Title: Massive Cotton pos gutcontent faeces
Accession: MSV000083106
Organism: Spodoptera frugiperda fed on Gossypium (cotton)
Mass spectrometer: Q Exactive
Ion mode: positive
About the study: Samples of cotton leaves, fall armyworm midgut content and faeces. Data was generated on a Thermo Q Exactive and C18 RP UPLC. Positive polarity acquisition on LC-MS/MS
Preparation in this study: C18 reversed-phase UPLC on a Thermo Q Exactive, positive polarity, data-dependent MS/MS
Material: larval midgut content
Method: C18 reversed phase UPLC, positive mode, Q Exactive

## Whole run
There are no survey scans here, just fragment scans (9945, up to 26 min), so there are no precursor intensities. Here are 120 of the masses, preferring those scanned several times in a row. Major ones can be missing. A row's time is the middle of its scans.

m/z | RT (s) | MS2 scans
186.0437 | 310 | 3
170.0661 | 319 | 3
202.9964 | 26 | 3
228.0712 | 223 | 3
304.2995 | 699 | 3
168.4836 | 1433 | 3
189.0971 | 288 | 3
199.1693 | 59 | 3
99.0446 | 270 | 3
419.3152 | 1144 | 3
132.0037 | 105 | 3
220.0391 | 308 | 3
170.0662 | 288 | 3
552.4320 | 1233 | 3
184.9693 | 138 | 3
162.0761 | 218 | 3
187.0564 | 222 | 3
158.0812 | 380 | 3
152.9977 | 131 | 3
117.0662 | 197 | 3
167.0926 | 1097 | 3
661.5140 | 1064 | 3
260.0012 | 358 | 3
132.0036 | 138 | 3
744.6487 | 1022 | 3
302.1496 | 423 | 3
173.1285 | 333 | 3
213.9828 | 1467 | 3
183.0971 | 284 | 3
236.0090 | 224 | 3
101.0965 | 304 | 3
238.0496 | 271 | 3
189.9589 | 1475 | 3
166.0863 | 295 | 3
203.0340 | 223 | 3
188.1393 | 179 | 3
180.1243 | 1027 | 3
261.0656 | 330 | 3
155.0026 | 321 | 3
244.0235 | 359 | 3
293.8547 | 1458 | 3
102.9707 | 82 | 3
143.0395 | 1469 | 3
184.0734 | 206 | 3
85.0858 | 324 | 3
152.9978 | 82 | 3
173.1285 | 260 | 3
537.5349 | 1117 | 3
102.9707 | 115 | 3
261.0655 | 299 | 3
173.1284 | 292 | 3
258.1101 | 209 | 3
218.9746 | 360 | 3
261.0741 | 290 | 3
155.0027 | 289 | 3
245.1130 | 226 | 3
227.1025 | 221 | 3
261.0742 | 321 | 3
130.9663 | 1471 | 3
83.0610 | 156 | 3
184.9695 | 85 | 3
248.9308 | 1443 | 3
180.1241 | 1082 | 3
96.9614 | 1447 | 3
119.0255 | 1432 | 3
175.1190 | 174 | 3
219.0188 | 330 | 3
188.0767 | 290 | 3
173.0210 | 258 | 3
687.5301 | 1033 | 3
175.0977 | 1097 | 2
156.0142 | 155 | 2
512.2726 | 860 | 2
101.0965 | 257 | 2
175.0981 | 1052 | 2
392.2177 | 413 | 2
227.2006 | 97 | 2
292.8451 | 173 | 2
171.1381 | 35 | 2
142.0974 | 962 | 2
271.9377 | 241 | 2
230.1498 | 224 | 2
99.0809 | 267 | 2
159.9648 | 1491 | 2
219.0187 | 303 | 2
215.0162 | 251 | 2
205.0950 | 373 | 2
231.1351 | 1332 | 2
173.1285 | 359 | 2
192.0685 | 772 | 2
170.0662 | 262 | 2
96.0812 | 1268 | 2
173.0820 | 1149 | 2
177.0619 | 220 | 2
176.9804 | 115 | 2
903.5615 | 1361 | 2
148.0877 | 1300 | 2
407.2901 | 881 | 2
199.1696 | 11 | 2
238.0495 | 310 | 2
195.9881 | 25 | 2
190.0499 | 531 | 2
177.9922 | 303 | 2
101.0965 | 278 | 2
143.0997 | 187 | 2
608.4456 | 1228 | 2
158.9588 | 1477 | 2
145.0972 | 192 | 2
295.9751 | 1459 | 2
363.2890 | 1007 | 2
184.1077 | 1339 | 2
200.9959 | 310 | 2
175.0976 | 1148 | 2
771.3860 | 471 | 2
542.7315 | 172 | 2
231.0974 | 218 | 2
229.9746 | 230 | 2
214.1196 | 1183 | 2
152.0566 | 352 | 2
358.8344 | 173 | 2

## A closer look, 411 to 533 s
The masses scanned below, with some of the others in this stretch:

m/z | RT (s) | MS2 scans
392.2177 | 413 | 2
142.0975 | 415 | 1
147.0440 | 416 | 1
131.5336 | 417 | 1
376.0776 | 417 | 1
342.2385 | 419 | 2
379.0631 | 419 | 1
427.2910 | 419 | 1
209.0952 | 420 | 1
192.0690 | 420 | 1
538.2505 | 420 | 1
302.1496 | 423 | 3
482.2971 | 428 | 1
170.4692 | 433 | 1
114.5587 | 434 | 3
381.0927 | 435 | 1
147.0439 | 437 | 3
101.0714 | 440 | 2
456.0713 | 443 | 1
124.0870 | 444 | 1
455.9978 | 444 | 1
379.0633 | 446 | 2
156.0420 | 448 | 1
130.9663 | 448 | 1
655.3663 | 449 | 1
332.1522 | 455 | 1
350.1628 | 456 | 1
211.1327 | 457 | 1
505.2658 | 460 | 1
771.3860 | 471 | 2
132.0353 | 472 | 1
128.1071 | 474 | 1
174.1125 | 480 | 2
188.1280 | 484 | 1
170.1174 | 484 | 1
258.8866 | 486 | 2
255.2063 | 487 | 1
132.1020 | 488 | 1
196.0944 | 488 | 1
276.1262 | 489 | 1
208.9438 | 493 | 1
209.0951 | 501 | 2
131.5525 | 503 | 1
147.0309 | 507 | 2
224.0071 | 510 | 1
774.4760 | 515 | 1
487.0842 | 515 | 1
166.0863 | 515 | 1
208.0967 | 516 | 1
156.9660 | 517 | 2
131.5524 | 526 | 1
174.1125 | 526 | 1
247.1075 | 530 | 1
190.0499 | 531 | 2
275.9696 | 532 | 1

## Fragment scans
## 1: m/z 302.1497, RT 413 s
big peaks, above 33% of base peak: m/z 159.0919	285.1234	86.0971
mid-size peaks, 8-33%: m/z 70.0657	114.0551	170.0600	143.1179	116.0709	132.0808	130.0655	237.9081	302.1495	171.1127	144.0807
Tentatively trp-pro, NC(Cc1c[nH]c2ccccc12)C(=O)N1CCCC1C(=O)O or a related isomer (C16H19N3O3, [M+H]+). Confidence 0.66. Likely class: Carboxylic acids and derivatives.
Peak assignments: 70.0657 = C4H8N+ | 86.0971 = C5H12N+ | 114.0551 = C5H8NO2+ | 116.0709 = C5H10NO2+ | 130.0655 = C9H8N+ | 132.0808 = C9H10N+ | 143.1179 = C7H15N2O+ | 144.0807 = C10H10N+ | 159.0919 = C10H11N2+ | 170.0600 = C11H8NO+ | 171.1127 = C8H15N2O2+ | 285.1234 = C16H17N2O3+ (loss of NH3) | 302.1495 = C16H20N3O3+ precursor

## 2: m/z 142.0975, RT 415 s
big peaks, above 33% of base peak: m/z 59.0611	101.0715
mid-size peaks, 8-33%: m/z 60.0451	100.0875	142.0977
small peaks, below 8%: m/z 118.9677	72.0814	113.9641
Composition C6H12N3O+; not identified further. Confidence 0.98. Likely class: Carboxylic acids and derivatives.
Peak assignments: 59.0611 = C2H7N2+ (loss of C4H5NO) | 60.0451 = C2H6NO+ (loss of C4H6N2) | 100.0875 = C4H10N3+ (loss of C2H2O) | 101.0715 = C4H9N2O+ (loss of C2H3N) | 142.0977 = C6H12N3O+ precursor

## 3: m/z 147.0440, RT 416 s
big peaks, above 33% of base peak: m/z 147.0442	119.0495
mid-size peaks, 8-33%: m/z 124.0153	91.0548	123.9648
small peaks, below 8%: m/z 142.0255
Composition C9H7O2+; not identified further. Confidence 1.00.
Peak assignments: 91.0548 = C7H7+ (loss of C2O2) | 119.0495 = C8H7O+ (loss of CO) | 147.0442 = C9H7O2+ precursor

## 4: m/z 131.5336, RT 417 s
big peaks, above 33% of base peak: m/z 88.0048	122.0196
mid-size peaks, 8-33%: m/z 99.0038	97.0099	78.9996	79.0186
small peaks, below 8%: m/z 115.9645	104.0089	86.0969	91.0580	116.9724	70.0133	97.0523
Formula: undetermined. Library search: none.

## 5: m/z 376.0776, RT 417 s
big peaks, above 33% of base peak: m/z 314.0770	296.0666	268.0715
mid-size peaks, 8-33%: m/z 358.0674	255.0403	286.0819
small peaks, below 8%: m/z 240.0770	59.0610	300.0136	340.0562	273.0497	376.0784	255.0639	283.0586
Ion formula probably C16H14N3O8+. Confidence 0.51.
Peak assignments: 59.0610 = C2H7N2+ | 240.0770 = C13H10N3O2+ | 255.0403 = C13H7N2O4+ | 268.0715 = C14H10N3O3+ | 286.0819 = C14H12N3O4+ (loss of C2H2O4) | 296.0666 = C15H10N3O4+ (loss of CH4O4) | 314.0770 = C15H12N3O5+ (loss of CH2O3) | 340.0562 = C16H10N3O6+ (loss of 2 H2O) | 358.0674 = C16H12N3O7+ (loss of H2O) | 376.0784 = C16H14N3O8+ precursor

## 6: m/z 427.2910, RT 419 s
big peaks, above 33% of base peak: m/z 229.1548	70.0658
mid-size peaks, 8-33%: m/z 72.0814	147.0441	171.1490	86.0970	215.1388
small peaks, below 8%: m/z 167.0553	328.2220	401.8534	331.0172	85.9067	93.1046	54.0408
Likely formula C21H38N4O5 ([M+H]+, ion C21H39N4O5+). Confidence 0.96.
Peak assignments: 70.0658 = C4H8N+ | 72.0814 = C4H10N+ | 86.0970 = C5H12N+ | 147.0441 = C9H7O2+ | 171.1490 = C9H19N2O+ | 215.1388 = C10H19N2O3+ | 229.1548 = C11H21N2O3+

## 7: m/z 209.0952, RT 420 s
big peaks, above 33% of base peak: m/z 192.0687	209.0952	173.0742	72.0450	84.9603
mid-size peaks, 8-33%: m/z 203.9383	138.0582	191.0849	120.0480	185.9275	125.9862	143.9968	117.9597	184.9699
Composition C7H17N2O3S+; not identified further. Another ion of the same compound would help confirm this. Confidence 0.94.
Peak assignments: 72.0450 = C3H6NO+ | 120.0480 = C4H10NOS+ (loss of C3H7NO2) | 138.0582 = C4H12NO2S+ (loss of C3H5NO) | 173.0742 = C7H13N2OS+ (loss of 2 H2O) | 191.0849 = C7H15N2O2S+ (loss of H2O) | 192.0687 = C7H14NO3S+ (loss of NH3) | 209.0952 = C7H17N2O3S+ precursor

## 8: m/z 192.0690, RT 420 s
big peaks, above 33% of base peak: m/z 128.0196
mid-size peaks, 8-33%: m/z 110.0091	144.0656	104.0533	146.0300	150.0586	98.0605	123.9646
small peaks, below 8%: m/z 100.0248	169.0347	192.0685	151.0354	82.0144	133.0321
Composition C7H14NO3S+; not identified further. Some main peaks are unassigned, so the spectrum may be mixed.

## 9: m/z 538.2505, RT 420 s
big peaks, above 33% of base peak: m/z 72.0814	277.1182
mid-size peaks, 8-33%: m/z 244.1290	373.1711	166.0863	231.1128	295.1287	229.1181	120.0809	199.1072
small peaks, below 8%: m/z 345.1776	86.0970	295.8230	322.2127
Low-mass fragments fit 120.0809 C8H10N+, 86.0970 C5H12N+, 72.0814 C4H10N+. Formula: undetermined. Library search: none.

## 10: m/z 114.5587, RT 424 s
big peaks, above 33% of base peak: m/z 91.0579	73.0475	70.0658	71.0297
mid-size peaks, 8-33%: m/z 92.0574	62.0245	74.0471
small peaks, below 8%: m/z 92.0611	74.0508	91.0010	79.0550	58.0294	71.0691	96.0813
Formula: undetermined. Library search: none.

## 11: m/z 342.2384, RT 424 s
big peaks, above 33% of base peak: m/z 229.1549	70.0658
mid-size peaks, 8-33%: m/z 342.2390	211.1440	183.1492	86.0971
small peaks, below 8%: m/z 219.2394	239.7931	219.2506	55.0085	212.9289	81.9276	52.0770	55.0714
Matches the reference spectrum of diprotin A. Formula C17H31N3O4, ion [M+H]+, structure CCC(C)C(N)C(=O)N1CCCC1C(=O)NC(C(=O)O)C(C)CC. Isomers are not excluded. (Organic acids and derivatives / Carboxylic acids and derivatives).
Peak assignments: 70.0658 = C4H8N+ | 86.0971 = C5H12N+ | 183.1492 = C10H19N2O+ | 211.1440 = C11H19N2O2+ | 229.1549 = C11H21N2O3+ | 342.2390 = C17H32N3O4+ precursor

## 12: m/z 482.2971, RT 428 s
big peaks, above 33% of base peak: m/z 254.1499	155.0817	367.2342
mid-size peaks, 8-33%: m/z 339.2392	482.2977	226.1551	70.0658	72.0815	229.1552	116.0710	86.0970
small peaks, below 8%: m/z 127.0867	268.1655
Likely formula C23H39N5O6 ([M+H]+, ion C23H40N5O6+). Confidence 0.97. Likely class: Polypeptides.
Peak assignments: 70.0658 = C4H8N+ | 72.0815 = C4H10N+ | 86.0970 = C5H12N+ | 116.0710 = C5H10NO2+ | 155.0817 = C7H11N2O2+ | 226.1551 = C11H20N3O2+ | 229.1552 = C11H21N2O3+ | 254.1499 = C12H20N3O3+ | 339.2392 = C17H31N4O3+ | 367.2342 = C18H31N4O4+ | 482.2977 = C23H40N5O6+ precursor

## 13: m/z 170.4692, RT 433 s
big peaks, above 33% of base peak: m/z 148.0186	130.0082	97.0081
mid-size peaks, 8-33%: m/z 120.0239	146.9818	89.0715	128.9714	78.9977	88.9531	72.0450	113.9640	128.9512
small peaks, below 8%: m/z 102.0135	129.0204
Formula: undetermined. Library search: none.

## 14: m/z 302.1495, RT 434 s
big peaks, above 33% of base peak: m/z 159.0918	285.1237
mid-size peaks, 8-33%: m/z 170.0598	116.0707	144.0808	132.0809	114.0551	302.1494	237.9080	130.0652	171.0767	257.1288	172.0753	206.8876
[M+H]+ of C16H19N3O3. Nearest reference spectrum trp-pro, NC(Cc1c[nH]c2ccccc12)C(=O)N1CCCC1C(=O)O; the fit is partial, so an isomer is as likely.
Peak assignments: 132.0809 = C9H10N+ | 144.0808 = C10H10N+ | 159.0918 = C10H11N2+ | 170.0598 = C11H8NO+ | 257.1288 = C15H17N2O2+ (loss of CH3NO) | 285.1237 = C16H17N2O3+ (loss of NH3) | 302.1494 = C16H20N3O3+ precursor

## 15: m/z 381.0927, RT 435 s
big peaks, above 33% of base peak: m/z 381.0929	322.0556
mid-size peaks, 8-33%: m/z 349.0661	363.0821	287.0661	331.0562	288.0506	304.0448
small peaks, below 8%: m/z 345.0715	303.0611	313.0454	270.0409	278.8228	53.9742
Level 4: C16H16N2O9 | [M+H]+.
Peak assignments: 270.0409 = C14H8NO5+ | 287.0661 = C14H11N2O5+ (loss of C2H6O4) | 288.0506 = C14H10NO6+ (loss of C2H7NO3) | 303.0611 = C14H11N2O6+ (loss of C2H6O3) | 304.0448 = C14H10NO7+ (loss of C2H7NO2) | 313.0454 = C15H9N2O6+ | 322.0556 = C14H12NO8+ (loss of C2H5NO) | 331.0562 = C15H11N2O7+ | 345.0715 = C16H13N2O7+ (loss of 2 H2O) | 349.0661 = C15H13N2O8+ (loss of CH4O) | 363.0821 = C16H15N2O8+ (loss of H2O) | 381.0929 = C16H17N2O9+ precursor

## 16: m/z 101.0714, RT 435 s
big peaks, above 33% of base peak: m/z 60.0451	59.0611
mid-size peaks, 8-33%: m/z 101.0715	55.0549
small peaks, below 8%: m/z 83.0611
Composition C4H9N2O+; not identified further. Confidence 0.95.
Peak assignments: 59.0611 = C2H7N2+ (loss of C2H2O) | 60.0451 = C2H6NO+ (loss of C2H3N) | 83.0611 = C4H7N2+ (loss of H2O) | 101.0715 = C4H9N2O+ precursor

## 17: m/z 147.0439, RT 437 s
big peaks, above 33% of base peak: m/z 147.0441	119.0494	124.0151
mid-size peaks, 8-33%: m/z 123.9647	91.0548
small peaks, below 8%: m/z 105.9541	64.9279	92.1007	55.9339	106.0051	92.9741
Composition C9H7O2+; not identified further. Confidence 1.00.
Peak assignments: 91.0548 = C7H7+ (loss of C2O2) | 119.0494 = C8H7O+ (loss of CO) | 147.0441 = C9H7O2+ precursor

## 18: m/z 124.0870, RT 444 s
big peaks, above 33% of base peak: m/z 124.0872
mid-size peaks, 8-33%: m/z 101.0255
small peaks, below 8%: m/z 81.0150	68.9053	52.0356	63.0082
Ion formula probably C6H10N3+.

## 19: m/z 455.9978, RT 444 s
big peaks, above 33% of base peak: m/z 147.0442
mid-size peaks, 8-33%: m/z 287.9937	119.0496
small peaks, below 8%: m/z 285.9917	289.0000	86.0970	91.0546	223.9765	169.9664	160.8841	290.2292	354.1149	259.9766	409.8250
Low-mass fragments fit 91.0546 C7H7+, 86.0970 C5H12N+. Tentative formulas, best first: C15H10N3O12S+ 0.11. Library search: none.

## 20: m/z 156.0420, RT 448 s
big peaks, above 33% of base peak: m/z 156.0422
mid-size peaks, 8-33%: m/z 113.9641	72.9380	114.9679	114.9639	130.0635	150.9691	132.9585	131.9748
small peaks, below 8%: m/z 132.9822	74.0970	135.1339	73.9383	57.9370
Reads as inorganic or metal-containing ion. Confidence 0.80.

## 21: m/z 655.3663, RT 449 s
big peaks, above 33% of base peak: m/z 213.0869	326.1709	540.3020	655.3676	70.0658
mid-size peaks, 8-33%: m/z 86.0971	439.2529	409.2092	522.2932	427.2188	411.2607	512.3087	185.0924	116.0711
Likely formula C30H50N6O10 ([M+H]+, ion C30H51N6O10+). Confidence 0.99.
Peak assignments: 70.0658 = C4H8N+ | 86.0971 = C5H12N+ | 116.0711 = C5H10NO2+ | 185.0924 = C8H13N2O3+ | 213.0869 = C9H13N2O4+ | 427.2188 = C19H31N4O7+ | 439.2529 = C16H35N6O8+ | 512.3087 = C24H42N5O7+ | 522.2932 = C25H40N5O7+ | 540.3020 = C25H42N5O8+ | 655.3676 = C30H51N6O10+ precursor

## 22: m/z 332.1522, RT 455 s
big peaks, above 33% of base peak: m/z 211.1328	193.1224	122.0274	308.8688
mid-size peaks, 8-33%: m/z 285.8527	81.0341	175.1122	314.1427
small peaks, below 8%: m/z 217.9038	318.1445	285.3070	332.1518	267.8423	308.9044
Likely formula C15H25NO5S ([M+H]+, ion C15H26NO5S+). Confidence 0.95. Likely class: Carboxylic acids and derivatives.
Peak assignments: 81.0341 = C5H5O+ | 122.0274 = C3H8NO2S+ | 175.1122 = C12H15O+ | 193.1224 = C12H17O2+ | 211.1328 = C12H19O3+ | 314.1427 = C15H24NO4S+ (loss of H2O) | 332.1518 = C15H26NO5S+ precursor

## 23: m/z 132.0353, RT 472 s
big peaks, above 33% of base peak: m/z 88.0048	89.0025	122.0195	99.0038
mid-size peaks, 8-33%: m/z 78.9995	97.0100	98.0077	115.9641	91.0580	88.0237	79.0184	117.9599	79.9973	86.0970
Formula: undetermined. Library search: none.

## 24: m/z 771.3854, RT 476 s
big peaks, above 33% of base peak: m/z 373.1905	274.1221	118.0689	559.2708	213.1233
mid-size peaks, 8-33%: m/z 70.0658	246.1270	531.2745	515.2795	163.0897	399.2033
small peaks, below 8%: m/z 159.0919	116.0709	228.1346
Likely formula C37H54N8O8S ([M+H]+, ion C37H55N8O8S+). Confidence 0.76.
Chance of each structure for C37H54N8O8S [M+H]+: CNC(CCSC)C(=O)NC(CCC(N)=O)C(=O)NC(C(=O)NC(Cc1c[nH]c2ccccc12)C(=O)N1CCCC1C(=O)N1CCCC1C(=O)O)C(C)C (in silico), p=0.11 | none of these, p=0.89
Peak assignments: 70.0658 = C4H8N+ | 116.0709 = C5H10NO2+ | 118.0689 = C5H12NS+ | 159.0919 = C10H11N2+ | 163.0897 = C6H15N2OS+ | 213.1233 = C10H17N2O3+ | 228.1346 = C10H18N3O3+ | 246.1270 = C10H20N3O2S+

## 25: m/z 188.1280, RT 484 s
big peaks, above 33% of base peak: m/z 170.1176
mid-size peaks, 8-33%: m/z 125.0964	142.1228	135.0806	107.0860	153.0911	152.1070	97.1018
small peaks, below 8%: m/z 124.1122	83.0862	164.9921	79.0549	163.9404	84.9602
Tentatively 9-amino-9-oxononanoic acid, NC(=O)CCCCCCCC(=O)O (C9H17NO3, [M+H]+). Confidence 0.51.
Chance of each structure for C9H17NO3 [M+H]+: 9-amino-9-oxononanoic acid, NC(=O)CCCCCCCC(=O)O, p=0.51 | 8-amino-7-oxononanoic acid, CC(N)C(=O)CCCCCC(=O)O, p=0.07 | 8-amino-2-methyl-8-oxooctanoic acid, CC(CCCCCC(N)=O)C(=O)O, p=0.05 | none of these, p=0.37
Peak assignments: 83.0862 = C6H11+ | 97.1018 = C7H13+ (loss of C2H5NO3) | 107.0860 = C8H11+ | 124.1122 = C8H14N+ (loss of CH2O2 + H2O) | 125.0964 = C8H13O+ (loss of CH5NO2) | 135.0806 = C9H11O+ (loss of 2 H2O + NH3) | 142.1228 = C8H16NO+ (loss of CH2O2) | 152.1070 = C9H14NO+ (loss of 2 H2O) | 153.0911 = C9H13O2+ (loss of H2O + NH3) | 170.1176 = C9H16NO2+ (loss of H2O)

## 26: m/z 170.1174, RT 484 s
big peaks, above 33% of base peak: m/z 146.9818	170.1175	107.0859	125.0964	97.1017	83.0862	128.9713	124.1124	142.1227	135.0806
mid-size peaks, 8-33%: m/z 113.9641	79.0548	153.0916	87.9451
Comes out with scan 25, and together they fit one molecule, C9H17NO3, as [M+H]+ there and [M+H-H2O]+ here. The ion is then C9H16NO2+.
Peak assignments: 79.0548 = C6H7+ (loss of C3H9NO2) | 83.0862 = C6H11+ (loss of C3H5NO2) | 97.1017 = C7H13+ (loss of C2H3NO2) | 107.0859 = C8H11+ (loss of CH5NO2) | 124.1124 = C8H14N+ (loss of CH2O2) | 125.0964 = C8H13O+ (loss of CH3NO) | 135.0806 = C9H11O+ (loss of H2O + NH3) | 142.1227 = C8H16NO+ (loss of CO) | 153.0916 = C9H13O2+ (loss of NH3) | 170.1175 = C9H16NO2+ precursor

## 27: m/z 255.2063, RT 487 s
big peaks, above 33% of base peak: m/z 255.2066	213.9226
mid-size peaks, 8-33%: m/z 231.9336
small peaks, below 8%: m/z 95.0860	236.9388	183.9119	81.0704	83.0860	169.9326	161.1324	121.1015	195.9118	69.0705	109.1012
Low-mass fragments fit 161.1324 C12H17+, 121.1015 C9H13+, 109.1012 C8H13+, 95.0860 C7H11+, 83.0860 C6H11+, 81.0704 C6H9+, 69.0705 C5H9+. Formula: undetermined. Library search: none.

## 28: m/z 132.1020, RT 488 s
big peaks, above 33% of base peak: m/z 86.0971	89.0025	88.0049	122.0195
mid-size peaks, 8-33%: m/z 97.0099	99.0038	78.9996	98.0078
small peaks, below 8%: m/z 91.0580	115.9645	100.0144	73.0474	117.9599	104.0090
Composition C6H14NO2+; not identified further. This scan alone may not settle the call. Some main peaks are unassigned, so the spectrum may be mixed.

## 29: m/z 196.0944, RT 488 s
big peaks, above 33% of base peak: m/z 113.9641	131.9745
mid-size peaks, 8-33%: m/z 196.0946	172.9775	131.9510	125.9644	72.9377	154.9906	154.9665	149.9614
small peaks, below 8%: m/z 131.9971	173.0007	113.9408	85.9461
Composition C8H15NNaO3+; not identified further. Another ion of the same compound would help confirm this. Some main peaks are unassigned, so the spectrum may be mixed.

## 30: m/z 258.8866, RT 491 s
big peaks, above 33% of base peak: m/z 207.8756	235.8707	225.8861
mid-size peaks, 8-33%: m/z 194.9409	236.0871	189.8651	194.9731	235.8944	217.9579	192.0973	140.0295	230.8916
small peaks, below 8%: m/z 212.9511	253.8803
Likely iron adduct ion: Fe2C4H5NO5+. Confidence 0.76.

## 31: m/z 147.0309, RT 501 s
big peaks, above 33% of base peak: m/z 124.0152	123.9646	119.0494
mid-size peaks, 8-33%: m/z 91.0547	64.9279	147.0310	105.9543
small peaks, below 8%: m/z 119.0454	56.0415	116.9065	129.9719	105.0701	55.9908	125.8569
Formula: undetermined. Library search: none.

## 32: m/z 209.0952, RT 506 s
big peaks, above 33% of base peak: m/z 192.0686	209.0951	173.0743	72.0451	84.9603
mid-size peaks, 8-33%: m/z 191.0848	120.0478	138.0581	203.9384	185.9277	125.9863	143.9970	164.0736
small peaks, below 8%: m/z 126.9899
Losses from the precursor: NH3 to 192.0686, H2O to 191.0848, 2 H2O to 173.0743. Tentative formulas, best first: C7H17N2O3S+ 0.87. Top candidate: [M+H]+ of C7H16N2O3S. Assuming C7H17N2O3S+: assigned ions: 192.0686 C7H14NO3S+, 191.0848 C7H15N2O2S+, 173.0743 C7H13N2OS+, 164.0736 C6H14NO2S+, 138.0581 C4H12NO2S+, 120.0478 C4H10NOS+, 72.0451 C3H6NO+. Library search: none.

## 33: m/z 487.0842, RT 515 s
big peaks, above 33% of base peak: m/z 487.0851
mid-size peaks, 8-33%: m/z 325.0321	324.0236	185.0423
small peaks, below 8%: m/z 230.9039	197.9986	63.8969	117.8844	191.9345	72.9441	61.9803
Tentatively Hyperoside, O=c1c(OC2OC(CO)C(O)C(O)C2O)c(-c2ccc(O)c(O)c2)oc2cc(O)cc(O)c12 or a related isomer (C21H20O12, [M+Na]+). Confidence 0.63.
Peak assignments: 185.0423 = C6H10NaO5+ | 324.0236 = C15H9NaO7+• | 325.0321 = C15H10NaO7+ | 487.0851 = C21H20NaO12+ precursor

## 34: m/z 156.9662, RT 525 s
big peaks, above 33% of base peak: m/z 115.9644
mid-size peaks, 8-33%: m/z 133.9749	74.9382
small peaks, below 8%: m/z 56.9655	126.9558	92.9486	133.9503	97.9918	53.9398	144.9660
Reads as inorganic or metal-containing ion. Confidence 0.80.

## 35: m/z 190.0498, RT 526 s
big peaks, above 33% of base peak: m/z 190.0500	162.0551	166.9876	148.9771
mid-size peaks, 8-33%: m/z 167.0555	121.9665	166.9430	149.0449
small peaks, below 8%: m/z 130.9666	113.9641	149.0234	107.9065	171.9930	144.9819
Likely formula C10H7NO3 ([M+H]+, ion C10H8NO3+).

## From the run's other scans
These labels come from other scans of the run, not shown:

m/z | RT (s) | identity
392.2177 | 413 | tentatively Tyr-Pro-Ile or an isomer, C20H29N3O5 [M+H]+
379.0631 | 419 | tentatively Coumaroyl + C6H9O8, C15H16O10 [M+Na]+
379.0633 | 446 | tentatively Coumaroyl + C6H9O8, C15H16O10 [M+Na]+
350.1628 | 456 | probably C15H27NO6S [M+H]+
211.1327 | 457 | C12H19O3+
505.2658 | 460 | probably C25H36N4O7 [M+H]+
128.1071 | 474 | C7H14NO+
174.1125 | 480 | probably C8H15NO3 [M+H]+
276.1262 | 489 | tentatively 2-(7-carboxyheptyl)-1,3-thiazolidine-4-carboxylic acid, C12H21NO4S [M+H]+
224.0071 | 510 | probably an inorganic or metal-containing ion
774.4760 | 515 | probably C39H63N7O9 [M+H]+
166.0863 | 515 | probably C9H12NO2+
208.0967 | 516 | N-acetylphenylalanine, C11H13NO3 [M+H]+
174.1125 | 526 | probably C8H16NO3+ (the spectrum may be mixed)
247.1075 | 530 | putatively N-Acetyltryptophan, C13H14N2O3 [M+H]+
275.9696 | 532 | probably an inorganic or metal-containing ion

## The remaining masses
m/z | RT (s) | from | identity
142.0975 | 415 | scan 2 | C6H12N3O+
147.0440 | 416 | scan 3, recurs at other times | C9H7O2+ (perhaps background, or a peak's tail)
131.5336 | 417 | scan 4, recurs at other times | not assigned (perhaps background, or a peak's tail)
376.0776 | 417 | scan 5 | tentatively C16H14N3O8+
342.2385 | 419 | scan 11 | putatively diprotin A or an isomer, C17H31N3O4 [M+H]+
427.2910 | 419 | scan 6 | probably C21H38N4O5 [M+H]+
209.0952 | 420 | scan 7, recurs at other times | probably C7H17N2O3S+ (perhaps background, or a peak's tail)
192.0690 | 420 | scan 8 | probably C7H14NO3S+ (the spectrum may be mixed)
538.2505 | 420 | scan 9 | not assigned
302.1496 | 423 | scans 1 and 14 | tentatively trp-pro or an isomer, C16H19N3O3 [M+H]+
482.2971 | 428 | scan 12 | probably C23H39N5O6 [M+H]+
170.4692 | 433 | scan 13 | not assigned
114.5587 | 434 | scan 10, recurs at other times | not assigned (perhaps background, or a peak's tail)
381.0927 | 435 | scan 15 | probably C16H16N2O9 [M+H]+
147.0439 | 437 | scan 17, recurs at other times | C9H7O2+ (perhaps background, or a peak's tail)
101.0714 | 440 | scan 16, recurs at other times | C4H9N2O+ (perhaps background, or a peak's tail)
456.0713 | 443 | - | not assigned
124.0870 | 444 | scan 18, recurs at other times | tentatively C6H10N3+ (perhaps background, or a peak's tail)
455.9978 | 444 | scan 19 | not assigned
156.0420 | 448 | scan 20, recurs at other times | probably an inorganic or metal-containing ion (perhaps background, or a peak's tail)
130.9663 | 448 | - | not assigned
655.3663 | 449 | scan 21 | probably C30H50N6O10 [M+H]+
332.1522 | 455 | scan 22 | probably C15H25NO5S [M+H]+
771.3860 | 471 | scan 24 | probably C37H54N8O8S [M+H]+
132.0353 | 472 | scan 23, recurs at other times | not assigned (perhaps background, or a peak's tail)
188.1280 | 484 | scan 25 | tentatively 9-amino-9-oxononanoic acid, C9H17NO3 [M+H]+
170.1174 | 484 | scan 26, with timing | probably [M+H-H2O]+ of the molecule that gives 188.1280 (tentatively 9-amino-9-oxononanoic acid)
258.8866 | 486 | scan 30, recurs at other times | probably an iron adduct ion (perhaps background, or a peak's tail)
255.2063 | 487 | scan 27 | not assigned
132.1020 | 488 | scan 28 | probably C6H14NO2+ (the spectrum may be mixed)
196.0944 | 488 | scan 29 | probably C8H15NNaO3+ (the spectrum may be mixed)
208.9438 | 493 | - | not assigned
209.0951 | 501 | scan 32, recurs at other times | not assigned (perhaps background, or a peak's tail)
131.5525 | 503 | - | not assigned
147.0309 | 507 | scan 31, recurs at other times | not assigned (perhaps background, or a peak's tail)
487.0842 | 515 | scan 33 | tentatively Hyperoside or an isomer, C21H20O12 [M+Na]+
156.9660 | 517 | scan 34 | probably an inorganic or metal-containing ion
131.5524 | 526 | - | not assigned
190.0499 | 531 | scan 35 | probably C10H7NO3 [M+H]+

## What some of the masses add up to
- At 484 s, 2 masses probably come from one molecule, tentatively 9-amino-9-oxononanoic acid (C9H17NO3): 188.1280 [M+H]+ and 170.1174 [M+H-H2O]+.